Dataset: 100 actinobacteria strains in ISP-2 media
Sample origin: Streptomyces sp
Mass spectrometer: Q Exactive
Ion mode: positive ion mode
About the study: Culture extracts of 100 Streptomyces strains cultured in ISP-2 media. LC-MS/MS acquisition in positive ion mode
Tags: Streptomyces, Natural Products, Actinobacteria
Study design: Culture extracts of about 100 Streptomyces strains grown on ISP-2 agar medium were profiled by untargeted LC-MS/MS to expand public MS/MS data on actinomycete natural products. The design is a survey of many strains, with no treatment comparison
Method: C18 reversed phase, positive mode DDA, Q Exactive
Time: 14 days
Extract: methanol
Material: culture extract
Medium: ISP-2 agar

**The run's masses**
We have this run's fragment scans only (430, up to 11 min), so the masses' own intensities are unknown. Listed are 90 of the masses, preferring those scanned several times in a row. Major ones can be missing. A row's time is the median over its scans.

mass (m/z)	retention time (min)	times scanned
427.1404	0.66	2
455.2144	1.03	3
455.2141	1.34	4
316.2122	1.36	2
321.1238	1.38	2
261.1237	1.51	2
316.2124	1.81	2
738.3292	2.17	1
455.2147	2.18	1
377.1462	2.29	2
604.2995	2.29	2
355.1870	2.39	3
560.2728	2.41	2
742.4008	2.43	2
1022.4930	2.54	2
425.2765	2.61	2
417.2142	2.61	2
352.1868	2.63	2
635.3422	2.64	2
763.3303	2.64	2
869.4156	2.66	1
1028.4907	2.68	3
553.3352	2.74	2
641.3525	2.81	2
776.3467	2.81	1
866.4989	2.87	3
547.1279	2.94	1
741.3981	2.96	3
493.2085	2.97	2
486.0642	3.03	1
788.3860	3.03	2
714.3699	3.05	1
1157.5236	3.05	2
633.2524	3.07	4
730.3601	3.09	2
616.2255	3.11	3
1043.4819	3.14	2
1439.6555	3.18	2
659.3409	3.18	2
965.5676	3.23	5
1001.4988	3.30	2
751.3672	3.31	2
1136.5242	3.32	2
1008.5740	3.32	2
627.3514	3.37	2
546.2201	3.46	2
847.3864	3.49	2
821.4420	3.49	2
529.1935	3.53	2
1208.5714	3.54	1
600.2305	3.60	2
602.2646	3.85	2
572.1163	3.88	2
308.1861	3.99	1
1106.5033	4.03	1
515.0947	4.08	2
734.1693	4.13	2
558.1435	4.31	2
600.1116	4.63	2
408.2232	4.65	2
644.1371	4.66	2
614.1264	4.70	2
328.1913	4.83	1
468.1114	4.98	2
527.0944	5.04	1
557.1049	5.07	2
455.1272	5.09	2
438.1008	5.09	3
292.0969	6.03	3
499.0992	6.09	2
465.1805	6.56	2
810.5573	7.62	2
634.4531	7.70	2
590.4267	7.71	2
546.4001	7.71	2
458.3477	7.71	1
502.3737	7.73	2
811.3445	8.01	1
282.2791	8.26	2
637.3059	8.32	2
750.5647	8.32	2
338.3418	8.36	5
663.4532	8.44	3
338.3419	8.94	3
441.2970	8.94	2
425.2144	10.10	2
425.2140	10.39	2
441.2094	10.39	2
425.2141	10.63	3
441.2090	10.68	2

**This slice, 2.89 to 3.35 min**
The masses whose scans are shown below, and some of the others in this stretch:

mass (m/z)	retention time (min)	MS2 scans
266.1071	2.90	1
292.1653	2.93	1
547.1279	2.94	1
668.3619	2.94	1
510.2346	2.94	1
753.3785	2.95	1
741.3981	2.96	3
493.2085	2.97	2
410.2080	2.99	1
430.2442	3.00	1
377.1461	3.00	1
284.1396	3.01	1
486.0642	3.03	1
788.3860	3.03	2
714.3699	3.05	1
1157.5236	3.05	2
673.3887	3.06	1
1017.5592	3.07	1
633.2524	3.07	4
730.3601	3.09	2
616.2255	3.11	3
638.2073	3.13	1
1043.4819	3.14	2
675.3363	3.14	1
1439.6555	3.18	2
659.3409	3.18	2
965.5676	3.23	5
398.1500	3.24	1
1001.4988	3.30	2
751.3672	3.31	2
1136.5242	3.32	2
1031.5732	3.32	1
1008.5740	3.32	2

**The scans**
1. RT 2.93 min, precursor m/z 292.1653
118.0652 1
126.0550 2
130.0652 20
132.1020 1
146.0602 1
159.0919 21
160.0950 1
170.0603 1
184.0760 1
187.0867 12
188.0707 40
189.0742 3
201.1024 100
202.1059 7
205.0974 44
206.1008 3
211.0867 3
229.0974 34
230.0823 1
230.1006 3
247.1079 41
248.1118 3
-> C15H22N3O3+; most likely C15H18N2O3 as [M+NH4]+. No structure assigned. Confidence 0.99.
Peak formulas, by exact mass: 247.1079 = C13H15N2O3+ (C2H7N lost); 229.0974 = C13H13N2O2+; 205.0974 = C11H13N2O2+ (C4H9NO lost); 201.1024 = C12H13N2O+ (C3H9NO2 lost); 188.0707 = C11H10NO2+ (C4H12N2O lost); 187.0867 = C11H11N2O+ (C4H11NO2 lost); 159.0919 = C10H11N2+ (C5H11NO3 lost); 130.0652 = C9H8N+ (C6H14N2O3 lost)

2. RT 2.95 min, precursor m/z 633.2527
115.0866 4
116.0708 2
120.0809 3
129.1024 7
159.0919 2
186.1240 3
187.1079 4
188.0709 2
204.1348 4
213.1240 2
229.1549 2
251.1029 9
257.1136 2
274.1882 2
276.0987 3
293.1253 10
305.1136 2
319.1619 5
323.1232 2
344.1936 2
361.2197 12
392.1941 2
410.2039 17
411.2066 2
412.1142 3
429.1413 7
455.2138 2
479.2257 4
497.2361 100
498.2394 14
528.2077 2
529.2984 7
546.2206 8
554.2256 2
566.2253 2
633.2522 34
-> C28H37N6O11+; most likely C28H36N6O11 as [M+H]+. No structure assigned. Confidence 0.92.
Peak formulas, by exact mass: 633.2522 = C28H37N6O11+ precursor; 546.2206 = C25H32N5O9+ (C3H5NO2 lost); 361.2197 = C14H29N6O5+; 319.1619 = C12H23N4O6+; 293.1253 = C13H17N4O4+; 204.1348 = C8H18N3O3+; 187.1079 = C8H15N2O3+; 129.1024 = C6H13N2O+

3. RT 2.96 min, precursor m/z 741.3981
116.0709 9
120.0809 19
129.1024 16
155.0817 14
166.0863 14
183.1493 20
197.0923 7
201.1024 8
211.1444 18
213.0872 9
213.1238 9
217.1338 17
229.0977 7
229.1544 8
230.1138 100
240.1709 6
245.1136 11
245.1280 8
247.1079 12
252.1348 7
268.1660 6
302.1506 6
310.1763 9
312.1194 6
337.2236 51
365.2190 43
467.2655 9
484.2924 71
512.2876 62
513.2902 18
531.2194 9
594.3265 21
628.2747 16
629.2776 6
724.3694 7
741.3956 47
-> [M+H]+ of C36H52N8O9; a weak lead is CCC(C)C(NC(=O)C1CCCN1C(=O)CNC(=O)C1CCCN1C(=O)C(N)Cc1ccccc1)C(=O)N1CCCC1C(=O)NC(CC(N)=O)C(=O)O or something close to it. Confidence 0.52.
Peak formulas, by exact mass: 741.3956 = C36H53N8O9+ precursor; 724.3694 = C36H50N7O9+ (NH3 lost); 628.2747 = C29H38N7O9+ (C7H15N lost); 531.2194 = C24H31N6O8+; 302.1506 = C16H20N3O3+; 268.1660 = C13H22N3O3+; 252.1348 = C12H18N3O3+; 247.1079 = C13H15N2O3+; 245.1280 = C14H17N2O2+; 240.1709 = C12H22N3O2+; 229.1544 = C11H21N2O3+; 229.0977 = C13H13N2O2+; 217.1338 = C13H17N2O+; 213.1238 = C10H17N2O3+; 211.1444 = C11H19N2O2+; 201.1024 = C12H13N2O+; 197.0923 = C9H13N2O3+; 183.1493 = C10H19N2O+; 166.0863 = C9H12NO2+; 155.0817 = C7H11N2O2+; 129.1024 = C6H13N2O+; 120.0809 = C8H10N+; 116.0709 = C5H10NO2+

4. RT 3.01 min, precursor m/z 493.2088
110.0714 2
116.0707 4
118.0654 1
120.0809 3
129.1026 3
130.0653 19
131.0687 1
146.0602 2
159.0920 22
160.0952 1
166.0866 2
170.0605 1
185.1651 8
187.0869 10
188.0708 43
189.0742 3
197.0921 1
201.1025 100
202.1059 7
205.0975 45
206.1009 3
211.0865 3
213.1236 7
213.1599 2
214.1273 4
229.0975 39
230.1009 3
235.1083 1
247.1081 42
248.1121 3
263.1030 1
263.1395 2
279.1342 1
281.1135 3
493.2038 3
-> Composition C26H29N4O6+; not identified further. Confidence 0.98.
Peak formulas, by exact mass: 493.2038 = C26H29N4O6+ precursor; 247.1081 = C13H15N2O3+; 229.0975 = C13H13N2O2+; 213.1236 = C10H17N2O3+; 205.0975 = C11H13N2O2+; 201.1025 = C12H13N2O+; 188.0708 = C11H10NO2+; 187.0869 = C11H11N2O+; 185.1651 = C10H21N2O+; 159.0920 = C10H11N2+; 130.0653 = C9H8N+

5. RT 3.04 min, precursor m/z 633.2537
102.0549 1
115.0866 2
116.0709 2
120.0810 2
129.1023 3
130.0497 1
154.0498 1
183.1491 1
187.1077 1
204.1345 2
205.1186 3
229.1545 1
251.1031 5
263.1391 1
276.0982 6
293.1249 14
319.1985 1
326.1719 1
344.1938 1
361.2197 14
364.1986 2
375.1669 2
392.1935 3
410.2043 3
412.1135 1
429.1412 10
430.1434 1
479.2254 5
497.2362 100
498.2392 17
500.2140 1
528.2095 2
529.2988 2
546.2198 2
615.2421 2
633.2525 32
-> Level 3: related to the [M+H]+ ion of Mirubactin, N=C(N)NCCCC(NC(=O)c1cccc(O)c1O)C(=O)NC(CCCN(C=O)OC(=O)c1cccc(O)c1O)C(=O)O, with +C2H4 (+28.0313 Da). Formula C28H36N6O11, [M+H]+. The scaffold is a hypothesis.
Peak formulas, by exact mass: 633.2525 = C28H37N6O11+ precursor; 412.1135 = C20H18N3O7+; 361.2197 = C14H29N6O5+; 344.1938 = C14H26N5O5+; 293.1249 = C13H17N4O4+; 276.0982 = C13H14N3O4+; 154.0498 = C7H8NO3+; 115.0866 = C5H11N2O+

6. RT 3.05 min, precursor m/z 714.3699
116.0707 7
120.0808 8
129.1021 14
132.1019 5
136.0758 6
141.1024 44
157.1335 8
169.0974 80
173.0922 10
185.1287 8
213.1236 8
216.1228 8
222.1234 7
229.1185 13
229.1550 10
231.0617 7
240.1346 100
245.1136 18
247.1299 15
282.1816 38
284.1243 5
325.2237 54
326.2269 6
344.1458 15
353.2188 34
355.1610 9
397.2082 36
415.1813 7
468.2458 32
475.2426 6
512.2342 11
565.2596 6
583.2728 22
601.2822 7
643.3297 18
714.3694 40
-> Low-mass fragments fit 169.0974 C8H13N2O2+, 141.1024 C7H13N2O+, 136.0758 C8H10NO+, 120.0808 C8H10N+, 116.0707 C5H10NO2+. No confident formula. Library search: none.

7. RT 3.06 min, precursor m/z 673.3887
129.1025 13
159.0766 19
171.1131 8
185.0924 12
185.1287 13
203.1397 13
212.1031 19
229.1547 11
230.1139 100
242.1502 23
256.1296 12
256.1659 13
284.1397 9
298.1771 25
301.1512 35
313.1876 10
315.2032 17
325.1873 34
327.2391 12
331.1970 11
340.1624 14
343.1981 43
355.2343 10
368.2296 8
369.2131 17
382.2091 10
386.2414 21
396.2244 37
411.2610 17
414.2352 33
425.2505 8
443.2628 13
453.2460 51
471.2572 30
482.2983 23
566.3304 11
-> C29H53N8O10+; most likely C29H52N8O10 as [M+H]+. No structure assigned. Confidence 0.96.
Peak formulas, by exact mass: 566.3304 = C26H44N7O7+ (C3H9NO3 lost); 340.1624 = C14H22N5O5+; 331.1970 = C14H27N4O5+; 327.2391 = C16H31N4O3+; 284.1397 = C16H18N3O2+; 256.1659 = C12H22N3O3+; 242.1502 = C11H20N3O3+; 229.1547 = C11H21N2O3+; 212.1031 = C9H14N3O3+; 203.1397 = C9H19N2O3+; 185.1287 = C9H17N2O2+; 185.0924 = C8H13N2O3+; 171.1131 = C8H15N2O2+; 159.0766 = C6H11N2O3+; 129.1025 = C6H13N2O+

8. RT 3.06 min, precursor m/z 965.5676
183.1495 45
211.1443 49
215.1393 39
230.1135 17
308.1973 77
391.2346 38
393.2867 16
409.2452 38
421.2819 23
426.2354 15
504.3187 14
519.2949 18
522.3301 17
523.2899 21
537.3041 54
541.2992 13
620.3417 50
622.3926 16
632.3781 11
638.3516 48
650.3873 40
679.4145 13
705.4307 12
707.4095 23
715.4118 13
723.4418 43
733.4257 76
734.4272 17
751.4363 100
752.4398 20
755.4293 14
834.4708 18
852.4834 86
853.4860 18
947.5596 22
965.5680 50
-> C45H77N10O13+; most likely C45H76N10O13 as [M+H]+. No structure assigned. Confidence 0.85. Likely class: Polypeptides.
Ranked candidates for C45H76N10O13 [M+H]+: CCC(C)C(N)C(=O)N1CCCC1C(=O)N1CCCC1C(=O)NC(CC(C)C)C(=O)NC(C(=O)NC(CCC(N)=O)C(=O)NC(C(=O)N1CCCC1C(=O)NC(C(=O)O)C(C)C)C(C)O)C(C)O: 0.51; not listed: 0.49
Peak formulas, by exact mass: 965.5680 = C45H77N10O13+ precursor; 947.5596 = C45H75N10O12+ (H2O lost); 308.1973 = C16H26N3O3+; 230.1135 = C9H16N3O4+; 215.1393 = C10H19N2O3+; 211.1443 = C11H19N2O2+; 183.1495 = C10H19N2O+

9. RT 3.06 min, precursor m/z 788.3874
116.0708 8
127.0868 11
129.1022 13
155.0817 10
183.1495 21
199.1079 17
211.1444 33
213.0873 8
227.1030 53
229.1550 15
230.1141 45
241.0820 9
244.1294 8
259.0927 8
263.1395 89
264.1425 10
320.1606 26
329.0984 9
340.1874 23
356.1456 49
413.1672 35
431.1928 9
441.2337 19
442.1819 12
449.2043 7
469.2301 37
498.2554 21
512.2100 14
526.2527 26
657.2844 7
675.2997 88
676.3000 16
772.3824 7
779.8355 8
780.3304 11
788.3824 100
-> C37H54N7O12+; most likely C37H53N7O12 as [M+H]+. No structure assigned. Confidence 0.78.
Ranked candidates for C37H53N7O12 [M+H]+: CCC(C)C(N)C(=O)N1CCCC1C(=O)NC(CCC(=O)O)C(=O)NC(CCC(=O)O)C(=O)NCC(=O)N1CCCC1C(=O)NC(Cc1ccccc1)C(=O)O (in silico): 0.13; not listed: 0.87
Peak formulas, by exact mass: 788.3824 = C37H54N7O12+ precursor; 676.3000 = C35H42N5O9+; 657.2844 = C31H41N6O10+ (C6H13NO2 lost); 449.2043 = C21H29N4O7+; 263.1395 = C14H19N2O3+; 229.1550 = C11H21N2O3+; 211.1444 = C11H19N2O2+; 199.1079 = C9H15N2O3+; 183.1495 = C10H19N2O+; 155.0817 = C7H11N2O2+; 129.1022 = C6H13N2O+; 127.0868 = C6H11N2O+; 116.0708 = C5H10NO2+

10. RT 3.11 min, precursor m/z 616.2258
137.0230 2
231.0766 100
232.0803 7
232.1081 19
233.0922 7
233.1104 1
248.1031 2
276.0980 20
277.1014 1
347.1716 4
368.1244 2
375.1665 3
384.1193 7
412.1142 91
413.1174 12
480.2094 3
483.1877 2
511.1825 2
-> Best ion formula, uncertain: C28H34N5O11+. Confidence 0.84.
Peak formulas, by exact mass: 412.1142 = C20H18N3O7+; 384.1193 = C19H18N3O6+; 276.0980 = C13H14N3O4+; 233.0922 = C12H13N2O3+; 232.1081 = C12H14N3O2+; 231.0766 = C12H11N2O3+

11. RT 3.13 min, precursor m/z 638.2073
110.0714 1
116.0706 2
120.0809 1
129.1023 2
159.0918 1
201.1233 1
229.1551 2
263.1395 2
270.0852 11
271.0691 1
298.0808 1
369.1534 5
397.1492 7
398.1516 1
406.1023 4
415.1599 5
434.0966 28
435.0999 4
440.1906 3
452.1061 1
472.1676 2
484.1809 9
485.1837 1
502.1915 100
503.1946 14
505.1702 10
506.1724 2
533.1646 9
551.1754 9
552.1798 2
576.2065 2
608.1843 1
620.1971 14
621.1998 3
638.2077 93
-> Composition C28H33N5NaO11+; not identified further. This ion alone may not settle the call. Confidence 0.95.
Peak formulas, by exact mass: 638.2077 = C28H33N5NaO11+ precursor; 620.1971 = C28H31N5NaO10+ (H2O lost); 270.0852 = C12H13N3NaO3+

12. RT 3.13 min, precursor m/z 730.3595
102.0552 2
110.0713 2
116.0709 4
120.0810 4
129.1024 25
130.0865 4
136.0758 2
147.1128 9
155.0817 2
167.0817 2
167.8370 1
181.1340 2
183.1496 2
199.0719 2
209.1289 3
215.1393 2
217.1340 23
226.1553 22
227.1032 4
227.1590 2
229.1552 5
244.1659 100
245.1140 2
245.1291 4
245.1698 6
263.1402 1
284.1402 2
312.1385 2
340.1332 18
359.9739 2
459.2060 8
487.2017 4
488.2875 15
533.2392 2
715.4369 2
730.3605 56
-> C35H52N7O8S+; most likely C35H51N7O8S as [M+H]+. No structure assigned. Confidence 0.93.
Ranked candidates for C35H51N7O8S [M+H]+: CSCCC(NC(=O)C1CCC(=O)N1)C(=O)N1CCCC1C(=O)NC(Cc1ccccc1)C(=O)N1CCCC1C(=O)NC(CCCCN)C(=O)O (in silico): 0.23; not listed: 0.77
Peak formulas, by exact mass: 730.3605 = C35H52N7O8S+ precursor; 245.1291 = C14H17N2O2+; 244.1659 = C11H22N3O3+; 229.1552 = C11H21N2O3+; 226.1553 = C11H20N3O2+; 217.1340 = C13H17N2O+; 147.1128 = C6H15N2O2+; 129.1024 = C6H13N2O+; 116.0709 = C5H10NO2+

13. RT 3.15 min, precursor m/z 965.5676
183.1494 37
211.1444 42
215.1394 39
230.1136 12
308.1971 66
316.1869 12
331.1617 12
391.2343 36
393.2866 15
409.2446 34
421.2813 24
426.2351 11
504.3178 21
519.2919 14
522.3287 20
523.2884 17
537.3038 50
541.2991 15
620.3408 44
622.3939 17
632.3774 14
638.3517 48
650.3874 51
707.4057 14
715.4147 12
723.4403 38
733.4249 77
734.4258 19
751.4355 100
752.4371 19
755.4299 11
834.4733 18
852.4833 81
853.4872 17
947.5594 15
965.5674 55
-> [M+H]+ of C45H76N10O13; a weak lead is CCC(C)C(N)C(=O)N1CCCC1C(=O)N1CCCC1C(=O)NC(CC(C)C)C(=O)NC(C(=O)NC(CCC(N)=O)C(=O)NC(C(=O)N1CCCC1C(=O)NC(C(=O)O)C(C)C)C(C)O)C(C)O or something close to it. Confidence 0.50.
Peak formulas, by exact mass: 965.5674 = C45H77N10O13+ precursor; 947.5594 = C45H75N10O12+ (H2O lost); 308.1971 = C16H26N3O3+; 215.1394 = C10H19N2O3+; 211.1444 = C11H19N2O2+; 183.1494 = C10H19N2O+

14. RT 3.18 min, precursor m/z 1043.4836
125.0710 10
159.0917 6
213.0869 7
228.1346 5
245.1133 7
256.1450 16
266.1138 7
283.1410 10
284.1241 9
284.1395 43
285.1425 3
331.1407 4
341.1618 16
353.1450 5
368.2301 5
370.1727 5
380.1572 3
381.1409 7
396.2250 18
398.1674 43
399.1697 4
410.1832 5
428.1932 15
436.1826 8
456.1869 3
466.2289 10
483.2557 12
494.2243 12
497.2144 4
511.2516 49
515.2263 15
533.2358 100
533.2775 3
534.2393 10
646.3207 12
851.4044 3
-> Low-mass fragments fit 159.0917 C10H11N2+, 125.0710 C6H9N2O+. No confident formula. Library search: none.

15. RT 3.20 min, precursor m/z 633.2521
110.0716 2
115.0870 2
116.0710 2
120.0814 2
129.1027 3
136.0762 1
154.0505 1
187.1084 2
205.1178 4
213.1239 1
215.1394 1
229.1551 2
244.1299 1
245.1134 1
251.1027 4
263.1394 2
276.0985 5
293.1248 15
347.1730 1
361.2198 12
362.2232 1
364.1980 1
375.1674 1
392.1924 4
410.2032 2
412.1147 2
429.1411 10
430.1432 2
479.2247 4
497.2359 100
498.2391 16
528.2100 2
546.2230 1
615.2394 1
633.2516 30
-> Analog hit: Mirubactin | N=C(N)NCCCC(NC(=O)c1cccc(O)c1O)C(=O)NC(CCCN(C=O)OC(=O)c1cccc(O)c1O)C(=O)O | [M+H]+ | delta +28.0313 | +C2H4. So [M+H]+ of C28H36N6O11. The scaffold is a hypothesis.
Peak formulas, by exact mass: 633.2516 = C28H37N6O11+ precursor; 412.1147 = C20H18N3O7+; 361.2198 = C14H29N6O5+; 276.0985 = C13H14N3O4+; 205.1178 = C8H17N2O4+; 154.0505 = C7H8NO3+; 115.0870 = C5H11N2O+

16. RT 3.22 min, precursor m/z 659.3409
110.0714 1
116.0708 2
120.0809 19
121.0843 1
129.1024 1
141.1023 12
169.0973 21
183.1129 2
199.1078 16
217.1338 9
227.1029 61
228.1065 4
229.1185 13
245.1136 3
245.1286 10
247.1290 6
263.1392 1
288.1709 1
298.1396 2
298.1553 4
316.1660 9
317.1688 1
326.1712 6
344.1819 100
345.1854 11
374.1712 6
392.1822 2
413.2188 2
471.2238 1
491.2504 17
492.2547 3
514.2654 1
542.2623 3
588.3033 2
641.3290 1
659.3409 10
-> C32H47N6O9+; most likely C32H46N6O9 as [M+H]+. No structure assigned. Confidence 1.00.
Ranked candidates for C32H46N6O9 [M+H]+: CC(N)C(=O)N1CCCC1C(=O)NC(Cc1ccccc1)C(=O)N1CCCC1C(=O)NC(CCC(=O)O)C(=O)NC(C(=O)O)C(C)C (in silico): 0.23; not listed: 0.77
Peak formulas, by exact mass: 659.3409 = C32H47N6O9+ precursor; 491.2504 = C24H35N4O7+ (C8H12N2O2 lost); 374.1712 = C19H24N3O5+; 344.1819 = C15H26N3O6+; 326.1712 = C15H24N3O5+; 316.1660 = C17H22N3O3+; 298.1553 = C17H20N3O2+; 245.1286 = C14H17N2O2+; 217.1338 = C13H17N2O+; 199.1078 = C9H15N2O3+; 169.0973 = C8H13N2O2+; 141.1023 = C7H13N2O+; 120.0809 = C8H10N+

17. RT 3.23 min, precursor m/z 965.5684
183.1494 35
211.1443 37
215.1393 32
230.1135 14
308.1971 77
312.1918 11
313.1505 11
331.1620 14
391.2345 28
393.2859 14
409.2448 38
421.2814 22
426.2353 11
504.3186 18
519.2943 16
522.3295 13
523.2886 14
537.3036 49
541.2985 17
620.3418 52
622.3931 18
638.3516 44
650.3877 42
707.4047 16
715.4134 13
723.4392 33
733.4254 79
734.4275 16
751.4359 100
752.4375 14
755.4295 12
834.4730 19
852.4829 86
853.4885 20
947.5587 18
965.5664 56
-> C45H77N10O13+; most likely C45H76N10O13 as [M+H]+. No structure assigned. Confidence 0.85. Likely class: Polypeptides.
Ranked candidates for C45H76N10O13 [M+H]+: CCC(C)C(N)C(=O)N1CCCC1C(=O)N1CCCC1C(=O)NC(CC(C)C)C(=O)NC(C(=O)NC(CCC(N)=O)C(=O)NC(C(=O)N1CCCC1C(=O)NC(C(=O)O)C(C)C)C(C)O)C(C)O: 0.51; not listed: 0.49
Peak formulas, by exact mass: 965.5664 = C45H77N10O13+ precursor; 947.5587 = C45H75N10O12+ (H2O lost); 308.1971 = C16H26N3O3+; 230.1135 = C9H16N3O4+; 215.1393 = C10H19N2O3+; 211.1443 = C11H19N2O2+; 183.1494 = C10H19N2O+

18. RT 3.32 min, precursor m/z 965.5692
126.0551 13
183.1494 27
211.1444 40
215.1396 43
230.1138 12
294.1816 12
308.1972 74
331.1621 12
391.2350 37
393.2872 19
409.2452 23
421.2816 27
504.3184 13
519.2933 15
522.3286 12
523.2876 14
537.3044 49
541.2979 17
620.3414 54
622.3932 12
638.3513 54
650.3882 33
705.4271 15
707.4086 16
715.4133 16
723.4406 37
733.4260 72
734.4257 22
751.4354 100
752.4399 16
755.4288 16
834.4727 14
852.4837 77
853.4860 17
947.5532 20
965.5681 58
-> C45H77N10O13+; most likely C45H76N10O13 as [M+H]+. No structure assigned. Confidence 0.85.
Ranked candidates for C45H76N10O13 [M+H]+: CCC(C)C(N)C(=O)N1CCCC1C(=O)N1CCCC1C(=O)NC(CC(C)C)C(=O)NC(C(=O)NC(CCC(N)=O)C(=O)NC(C(=O)N1CCCC1C(=O)NC(C(=O)O)C(C)C)C(C)O)C(C)O: 0.51; not listed: 0.49
Peak formulas, by exact mass: 965.5681 = C45H77N10O13+ precursor; 947.5532 = C45H75N10O12+ (H2O lost); 393.2872 = C21H37N4O3+; 308.1972 = C16H26N3O3+; 294.1816 = C15H24N3O3+; 215.1396 = C10H19N2O3+; 211.1444 = C11H19N2O2+; 183.1494 = C10H19N2O+; 126.0551 = C6H8NO2+

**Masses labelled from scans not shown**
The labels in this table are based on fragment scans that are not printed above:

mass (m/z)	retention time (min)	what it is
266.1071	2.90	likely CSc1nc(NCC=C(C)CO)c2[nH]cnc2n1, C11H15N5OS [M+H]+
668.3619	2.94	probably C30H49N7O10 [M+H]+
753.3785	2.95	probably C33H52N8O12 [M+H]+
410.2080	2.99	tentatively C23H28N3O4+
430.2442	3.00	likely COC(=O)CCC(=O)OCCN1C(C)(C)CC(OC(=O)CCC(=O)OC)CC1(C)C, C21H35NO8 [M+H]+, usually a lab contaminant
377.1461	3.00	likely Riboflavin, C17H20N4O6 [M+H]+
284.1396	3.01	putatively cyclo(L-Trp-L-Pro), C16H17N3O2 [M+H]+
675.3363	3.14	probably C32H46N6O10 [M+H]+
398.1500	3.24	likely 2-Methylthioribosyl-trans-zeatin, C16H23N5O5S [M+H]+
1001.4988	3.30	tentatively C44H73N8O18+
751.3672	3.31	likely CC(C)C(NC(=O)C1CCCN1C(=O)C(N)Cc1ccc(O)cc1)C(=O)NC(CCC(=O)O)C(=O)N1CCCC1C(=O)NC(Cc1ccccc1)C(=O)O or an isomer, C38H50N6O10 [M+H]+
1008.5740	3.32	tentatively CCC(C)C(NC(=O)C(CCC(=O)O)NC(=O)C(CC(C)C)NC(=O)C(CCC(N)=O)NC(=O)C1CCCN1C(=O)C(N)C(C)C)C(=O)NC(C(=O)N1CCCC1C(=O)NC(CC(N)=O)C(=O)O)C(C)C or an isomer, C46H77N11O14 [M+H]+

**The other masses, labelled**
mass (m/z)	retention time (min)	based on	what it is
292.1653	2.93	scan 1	probably C15H18N2O3 [M+NH4]+
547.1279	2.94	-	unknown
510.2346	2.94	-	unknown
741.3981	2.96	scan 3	tentatively CCC(C)C(NC(=O)C1CCCN1C(=O)CNC(=O)C1CCCN1C(=O)C(N)Cc1ccccc1)C(=O)N1CCCC1C(=O)NC(CC(N)=O)C(=O)O or an isomer, C36H52N8O9 [M+H]+
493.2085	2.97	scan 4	C26H29N4O6+
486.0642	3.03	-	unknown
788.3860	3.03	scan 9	probably C37H53N7O12 [M+H]+
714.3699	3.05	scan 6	unknown
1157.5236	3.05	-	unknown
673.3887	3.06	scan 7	probably C29H52N8O10 [M+H]+
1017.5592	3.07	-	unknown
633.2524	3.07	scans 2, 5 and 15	probably C28H36N6O11 [M+H]+
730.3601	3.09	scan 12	probably C35H51N7O8S [M+H]+
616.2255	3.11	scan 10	tentatively C28H34N5O11+
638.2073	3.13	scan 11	probably C28H33N5NaO11+
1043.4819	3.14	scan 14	unknown
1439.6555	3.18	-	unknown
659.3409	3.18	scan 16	probably C32H46N6O9 [M+H]+
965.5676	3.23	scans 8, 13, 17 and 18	tentatively CCC(C)C(N)C(=O)N1CCCC1C(=O)N1CCCC1C(=O)NC(CC(C)C)C(=O)NC(C(=O)NC(CCC(N)=O)C(=O)NC(C(=O)N1CCCC1C(=O)NC(C(=O)O)C(C)C)C(C)O)C(C)O or an isomer, C45H76N10O13 [M+H]+
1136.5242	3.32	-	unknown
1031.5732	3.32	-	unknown